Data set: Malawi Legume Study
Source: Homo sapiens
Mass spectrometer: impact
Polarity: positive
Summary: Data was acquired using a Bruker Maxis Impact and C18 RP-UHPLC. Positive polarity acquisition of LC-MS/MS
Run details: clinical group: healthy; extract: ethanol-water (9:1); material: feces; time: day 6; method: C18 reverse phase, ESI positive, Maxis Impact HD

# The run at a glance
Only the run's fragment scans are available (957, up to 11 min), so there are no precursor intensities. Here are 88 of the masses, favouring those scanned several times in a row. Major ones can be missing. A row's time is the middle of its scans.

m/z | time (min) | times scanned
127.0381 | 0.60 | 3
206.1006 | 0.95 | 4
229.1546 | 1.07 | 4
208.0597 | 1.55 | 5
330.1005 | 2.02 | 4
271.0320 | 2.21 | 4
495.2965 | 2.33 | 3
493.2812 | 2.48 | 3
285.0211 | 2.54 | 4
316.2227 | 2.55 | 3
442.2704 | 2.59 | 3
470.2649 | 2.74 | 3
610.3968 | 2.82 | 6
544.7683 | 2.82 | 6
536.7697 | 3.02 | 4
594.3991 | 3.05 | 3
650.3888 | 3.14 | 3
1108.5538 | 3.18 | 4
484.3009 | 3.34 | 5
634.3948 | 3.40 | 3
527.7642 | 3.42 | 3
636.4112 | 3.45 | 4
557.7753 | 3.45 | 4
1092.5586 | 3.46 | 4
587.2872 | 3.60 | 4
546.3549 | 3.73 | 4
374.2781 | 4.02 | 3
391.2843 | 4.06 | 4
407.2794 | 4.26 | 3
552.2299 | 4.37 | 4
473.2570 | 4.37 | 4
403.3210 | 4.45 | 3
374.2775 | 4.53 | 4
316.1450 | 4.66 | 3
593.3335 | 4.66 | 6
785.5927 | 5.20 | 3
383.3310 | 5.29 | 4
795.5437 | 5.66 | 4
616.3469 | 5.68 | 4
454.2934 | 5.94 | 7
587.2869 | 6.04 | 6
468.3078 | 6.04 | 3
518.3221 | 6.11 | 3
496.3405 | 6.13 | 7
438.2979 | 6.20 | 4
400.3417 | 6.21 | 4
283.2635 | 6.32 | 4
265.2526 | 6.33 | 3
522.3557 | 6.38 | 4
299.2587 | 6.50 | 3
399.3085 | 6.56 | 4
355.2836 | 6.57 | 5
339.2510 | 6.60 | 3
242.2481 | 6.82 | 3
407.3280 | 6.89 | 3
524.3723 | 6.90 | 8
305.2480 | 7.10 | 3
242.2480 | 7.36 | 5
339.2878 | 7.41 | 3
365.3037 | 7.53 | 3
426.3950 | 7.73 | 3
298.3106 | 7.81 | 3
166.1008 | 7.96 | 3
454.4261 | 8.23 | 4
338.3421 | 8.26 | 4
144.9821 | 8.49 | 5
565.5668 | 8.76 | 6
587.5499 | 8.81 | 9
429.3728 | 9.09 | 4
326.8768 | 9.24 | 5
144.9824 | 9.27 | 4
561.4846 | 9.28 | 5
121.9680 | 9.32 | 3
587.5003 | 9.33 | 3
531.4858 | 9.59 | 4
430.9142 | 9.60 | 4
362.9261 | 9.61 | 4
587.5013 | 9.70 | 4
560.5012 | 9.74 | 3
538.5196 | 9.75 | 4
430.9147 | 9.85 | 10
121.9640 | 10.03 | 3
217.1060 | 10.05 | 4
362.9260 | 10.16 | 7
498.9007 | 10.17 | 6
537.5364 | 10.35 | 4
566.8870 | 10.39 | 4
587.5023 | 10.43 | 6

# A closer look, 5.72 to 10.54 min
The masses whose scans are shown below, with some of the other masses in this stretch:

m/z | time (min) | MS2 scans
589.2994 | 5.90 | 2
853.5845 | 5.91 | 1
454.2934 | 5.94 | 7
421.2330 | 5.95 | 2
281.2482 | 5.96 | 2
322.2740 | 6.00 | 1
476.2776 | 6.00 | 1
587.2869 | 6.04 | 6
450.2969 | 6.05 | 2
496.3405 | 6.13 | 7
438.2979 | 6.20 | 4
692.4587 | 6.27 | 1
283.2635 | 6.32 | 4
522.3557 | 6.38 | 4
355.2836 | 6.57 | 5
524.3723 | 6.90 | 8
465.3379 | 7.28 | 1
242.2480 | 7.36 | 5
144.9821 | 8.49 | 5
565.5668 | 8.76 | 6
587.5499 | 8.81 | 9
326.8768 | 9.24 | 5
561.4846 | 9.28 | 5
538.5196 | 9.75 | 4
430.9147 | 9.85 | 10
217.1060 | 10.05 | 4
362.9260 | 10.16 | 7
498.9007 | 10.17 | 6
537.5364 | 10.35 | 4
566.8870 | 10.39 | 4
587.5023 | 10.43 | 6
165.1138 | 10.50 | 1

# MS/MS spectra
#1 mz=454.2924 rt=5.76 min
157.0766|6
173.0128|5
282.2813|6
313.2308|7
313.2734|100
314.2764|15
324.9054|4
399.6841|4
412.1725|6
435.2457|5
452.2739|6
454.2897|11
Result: Lipid: LPE 16:0 (C21H44NO7P, [M+H]+). The spectrum gives chain length, not branching or attachment site.
Annotated peaks: m/z 282.2813 C18H36NO+ loss of C3H9O6P; m/z 313.2734 C19H37O3+ loss of C2H8NO4P; m/z 454.2897 C21H45NO7P+ (precursor)

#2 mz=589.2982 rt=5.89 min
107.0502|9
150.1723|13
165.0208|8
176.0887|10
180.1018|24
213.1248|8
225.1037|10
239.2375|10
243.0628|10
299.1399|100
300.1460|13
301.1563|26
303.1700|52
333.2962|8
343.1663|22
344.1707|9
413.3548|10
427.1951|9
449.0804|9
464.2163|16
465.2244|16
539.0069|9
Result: C33H41N4O6+; most likely C33H40N4O6 as [M+H]+. No structure assigned. Class: Tetrapyrroles and derivatives. A better scan would help confirm this.
Ranked candidates for C33H40N4O6 [M+H]+: C=CC1=C(C)C(Cc2[nH]c(Cc3[nH]c(CC4NC(=O)C(C)=C4C=C)c(C)c3CCC(=O)O)c(CCC(=O)O)c2C)NC1=O (0.17); something else (0.83)
Annotated peaks: m/z 107.0502 C7H7O+; m/z 180.1018 C10H14NO2+; m/z 213.1248 C10H17N2O3+; m/z 225.1037 C14H13N2O+; m/z 239.2375 C16H31O+; m/z 243.0628 C9H11N2O6+; m/z 299.1399 C17H19N2O3+; m/z 301.1563 C17H21N2O3+; m/z 303.1700 C17H23N2O3+; m/z 343.1663 C19H23N2O4+; m/z 427.1951 C22H27N4O5+ loss of C11H14O; m/z 464.2163 C26H30N3O5+ loss of C7H11NO; m/z 465.2244 C28H33O6+ loss of C5H8N4

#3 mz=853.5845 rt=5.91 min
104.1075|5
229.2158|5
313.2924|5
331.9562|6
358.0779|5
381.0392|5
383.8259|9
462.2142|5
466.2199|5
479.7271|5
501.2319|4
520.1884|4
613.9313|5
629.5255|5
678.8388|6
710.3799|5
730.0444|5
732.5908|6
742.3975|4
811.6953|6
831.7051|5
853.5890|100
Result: Best ion formula, uncertain: C42H86NaO15+. This ion alone may not settle the call.

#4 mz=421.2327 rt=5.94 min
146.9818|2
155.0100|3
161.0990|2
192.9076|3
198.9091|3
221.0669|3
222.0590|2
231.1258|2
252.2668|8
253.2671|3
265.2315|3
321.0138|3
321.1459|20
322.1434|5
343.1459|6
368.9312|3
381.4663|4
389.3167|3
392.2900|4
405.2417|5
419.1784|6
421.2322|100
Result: [M+Na]+ of C18H39O7P; best candidate, uncertain: Tri(butoxyethyl)phosphate, CCCCOCCOP(=O)(OCCOCCCC)OCCOCCCC.

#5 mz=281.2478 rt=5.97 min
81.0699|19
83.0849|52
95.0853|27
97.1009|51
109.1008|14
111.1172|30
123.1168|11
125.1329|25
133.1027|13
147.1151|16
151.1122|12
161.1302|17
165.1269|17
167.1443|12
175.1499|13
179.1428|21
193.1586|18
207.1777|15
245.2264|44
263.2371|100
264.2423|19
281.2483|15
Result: C18H33O2+; most likely C18H32O2 as [M+H]+. No structure assigned. Class: Fatty Acyls.
Annotated peaks: m/z 81.0699 C6H9+; m/z 83.0849 C6H11+ loss of C12H22O2; m/z 95.0853 C7H11+ loss of C11H22O2; m/z 97.1009 C7H13+ loss of C11H20O2; m/z 109.1008 C8H13+ loss of C10H20O2; m/z 111.1172 C8H15+ loss of C10H18O2; m/z 123.1168 C9H15+ loss of C9H18O2; m/z 125.1329 C9H17+ loss of C9H16O2; m/z 151.1122 C10H15O+ loss of C8H18O; m/z 165.1269 C11H17O+ loss of C7H16O; m/z 167.1443 C11H19O+ loss of C7H14O; m/z 179.1428 C12H19O+ loss of C6H14O; m/z 193.1586 C13H21O+ loss of C5H12O; m/z 245.2264 C18H29+ loss of 2 H2O; m/z 263.2371 C18H31O+ loss of H2O; m/z 281.2483 C18H33O2+ (precursor)

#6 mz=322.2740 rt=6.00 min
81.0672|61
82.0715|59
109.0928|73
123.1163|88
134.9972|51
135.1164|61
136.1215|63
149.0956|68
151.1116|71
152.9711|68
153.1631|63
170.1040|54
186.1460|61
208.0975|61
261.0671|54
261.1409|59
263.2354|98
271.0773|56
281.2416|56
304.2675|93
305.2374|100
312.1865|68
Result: Ion formula C20H36NO2+; adduct and structure open.

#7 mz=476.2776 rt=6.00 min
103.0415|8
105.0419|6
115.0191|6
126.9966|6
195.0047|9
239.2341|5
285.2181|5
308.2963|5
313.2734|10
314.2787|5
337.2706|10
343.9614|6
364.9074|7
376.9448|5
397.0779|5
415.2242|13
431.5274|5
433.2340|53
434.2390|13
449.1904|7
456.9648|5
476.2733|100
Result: This mass peaks at the same time as that of scan 1, and together they fit one molecule, C21H44NO7P, as [M+H]+ there and [M+Na]+ here. Likely the lipid LPE 16:0 (C21H44NO7P, [M+Na]+).
Annotated peaks: m/z 308.2963 C20H38NO+; m/z 313.2734 C19H37O3+ loss of C2H7NNaO4P; m/z 337.2706 C19H38NaO3+ loss of C2H6NO4P; m/z 415.2242 C19H37NaO6P+ loss of C2H7NO; m/z 433.2340 C19H39NaO7P+ loss of C2H5N; m/z 476.2733 C21H44NNaO7P+ (precursor)

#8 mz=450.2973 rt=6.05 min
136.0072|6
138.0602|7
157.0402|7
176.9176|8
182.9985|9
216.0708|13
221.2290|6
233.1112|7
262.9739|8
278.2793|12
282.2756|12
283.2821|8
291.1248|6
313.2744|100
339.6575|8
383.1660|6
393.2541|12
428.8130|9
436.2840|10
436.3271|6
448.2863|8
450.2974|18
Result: Best ion formula, uncertain: C22H45NO6P+. A better scan would help confirm this.
Annotated peaks: m/z 313.2744 C19H37O3+ loss of C3H8NO3P; m/z 436.2840 C21H43NO6P+ loss of CH2; m/z 450.2974 C22H45NO6P+ (precursor)

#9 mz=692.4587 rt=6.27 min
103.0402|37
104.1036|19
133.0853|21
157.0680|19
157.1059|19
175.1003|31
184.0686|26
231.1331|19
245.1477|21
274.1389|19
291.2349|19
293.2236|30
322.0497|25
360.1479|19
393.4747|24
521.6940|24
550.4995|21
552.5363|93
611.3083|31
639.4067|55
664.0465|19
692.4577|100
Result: Best ion formula, uncertain: C35H66NO12+. This spectrum alone may not be enough to confirm it.

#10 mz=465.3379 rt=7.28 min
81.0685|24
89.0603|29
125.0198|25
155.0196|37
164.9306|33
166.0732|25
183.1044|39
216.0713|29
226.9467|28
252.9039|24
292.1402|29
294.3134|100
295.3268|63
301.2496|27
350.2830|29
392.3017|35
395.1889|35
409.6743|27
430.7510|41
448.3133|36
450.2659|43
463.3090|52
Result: Mass differences fit NH3 to 448.3133. By mass alone: 89.0603 C4H9O2+.

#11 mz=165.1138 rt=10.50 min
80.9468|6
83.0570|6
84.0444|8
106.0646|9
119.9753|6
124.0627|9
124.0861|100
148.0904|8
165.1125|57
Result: Candidate ion formulas, none certain: C8H13N4+ 0.82. If C8H13N4+: assigned ions: 124.0861 C6H10N3+, 106.0646 C7H8N+.

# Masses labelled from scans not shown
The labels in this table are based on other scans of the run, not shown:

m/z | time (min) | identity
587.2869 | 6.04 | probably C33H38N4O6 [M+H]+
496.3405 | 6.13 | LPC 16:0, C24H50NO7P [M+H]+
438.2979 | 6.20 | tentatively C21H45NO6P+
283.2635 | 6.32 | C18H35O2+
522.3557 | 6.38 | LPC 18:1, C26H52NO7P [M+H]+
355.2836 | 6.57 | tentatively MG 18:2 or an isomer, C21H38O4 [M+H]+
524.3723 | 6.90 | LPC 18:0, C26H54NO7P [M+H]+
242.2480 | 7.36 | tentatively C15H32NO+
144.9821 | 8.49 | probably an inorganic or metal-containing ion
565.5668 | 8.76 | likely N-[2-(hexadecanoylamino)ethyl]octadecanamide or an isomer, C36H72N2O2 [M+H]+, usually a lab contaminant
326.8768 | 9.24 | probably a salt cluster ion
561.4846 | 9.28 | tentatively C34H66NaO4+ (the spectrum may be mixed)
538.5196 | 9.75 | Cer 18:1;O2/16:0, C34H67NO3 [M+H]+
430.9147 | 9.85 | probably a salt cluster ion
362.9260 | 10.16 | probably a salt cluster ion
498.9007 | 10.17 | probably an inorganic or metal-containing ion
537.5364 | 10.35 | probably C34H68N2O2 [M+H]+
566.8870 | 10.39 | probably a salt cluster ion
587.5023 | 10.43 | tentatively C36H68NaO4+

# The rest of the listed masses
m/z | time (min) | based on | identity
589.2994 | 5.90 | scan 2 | probably C33H40N4O6 [M+H]+
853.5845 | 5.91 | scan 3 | tentatively C42H86NaO15+
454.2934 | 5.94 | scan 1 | LPE 16:0, C21H44NO7P [M+H]+
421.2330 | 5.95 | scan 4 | tentatively Tri(butoxyethyl)phosphate, C18H39O7P [M+Na]+, usually a lab contaminant
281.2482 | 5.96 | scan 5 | probably C18H32O2 [M+H]+
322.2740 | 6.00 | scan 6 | probably C20H36NO2+
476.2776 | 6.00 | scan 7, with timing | probably [M+Na]+ of the molecule that gives 454.2934 (LPE 16:0)
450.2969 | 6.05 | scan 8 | tentatively C22H45NO6P+
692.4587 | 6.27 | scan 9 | tentatively C35H66NO12+
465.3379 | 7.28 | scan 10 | unknown
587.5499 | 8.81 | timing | probably [M+Na]+ of the molecule that gives 565.5668 (likely N-[2-(hexadecanoylamino)ethyl]octadecanamide or an isomer), usually a lab contaminant
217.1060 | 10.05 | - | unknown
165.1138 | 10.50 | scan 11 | unknown

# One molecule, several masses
- At 5.94 min, 2 masses probably come from one molecule, LPE 16:0 (C21H44NO7P): 454.2934 [M+H]+ and 476.2776 [M+Na]+.
- At 8.76 min, 2 masses probably come from one molecule, likely N-[2-(hexadecanoylamino)ethyl]octadecanamide or an isomer (C36H72N2O2), usually a lab contaminant: 565.5668 [M+H]+ and 587.5499 [M+Na]+.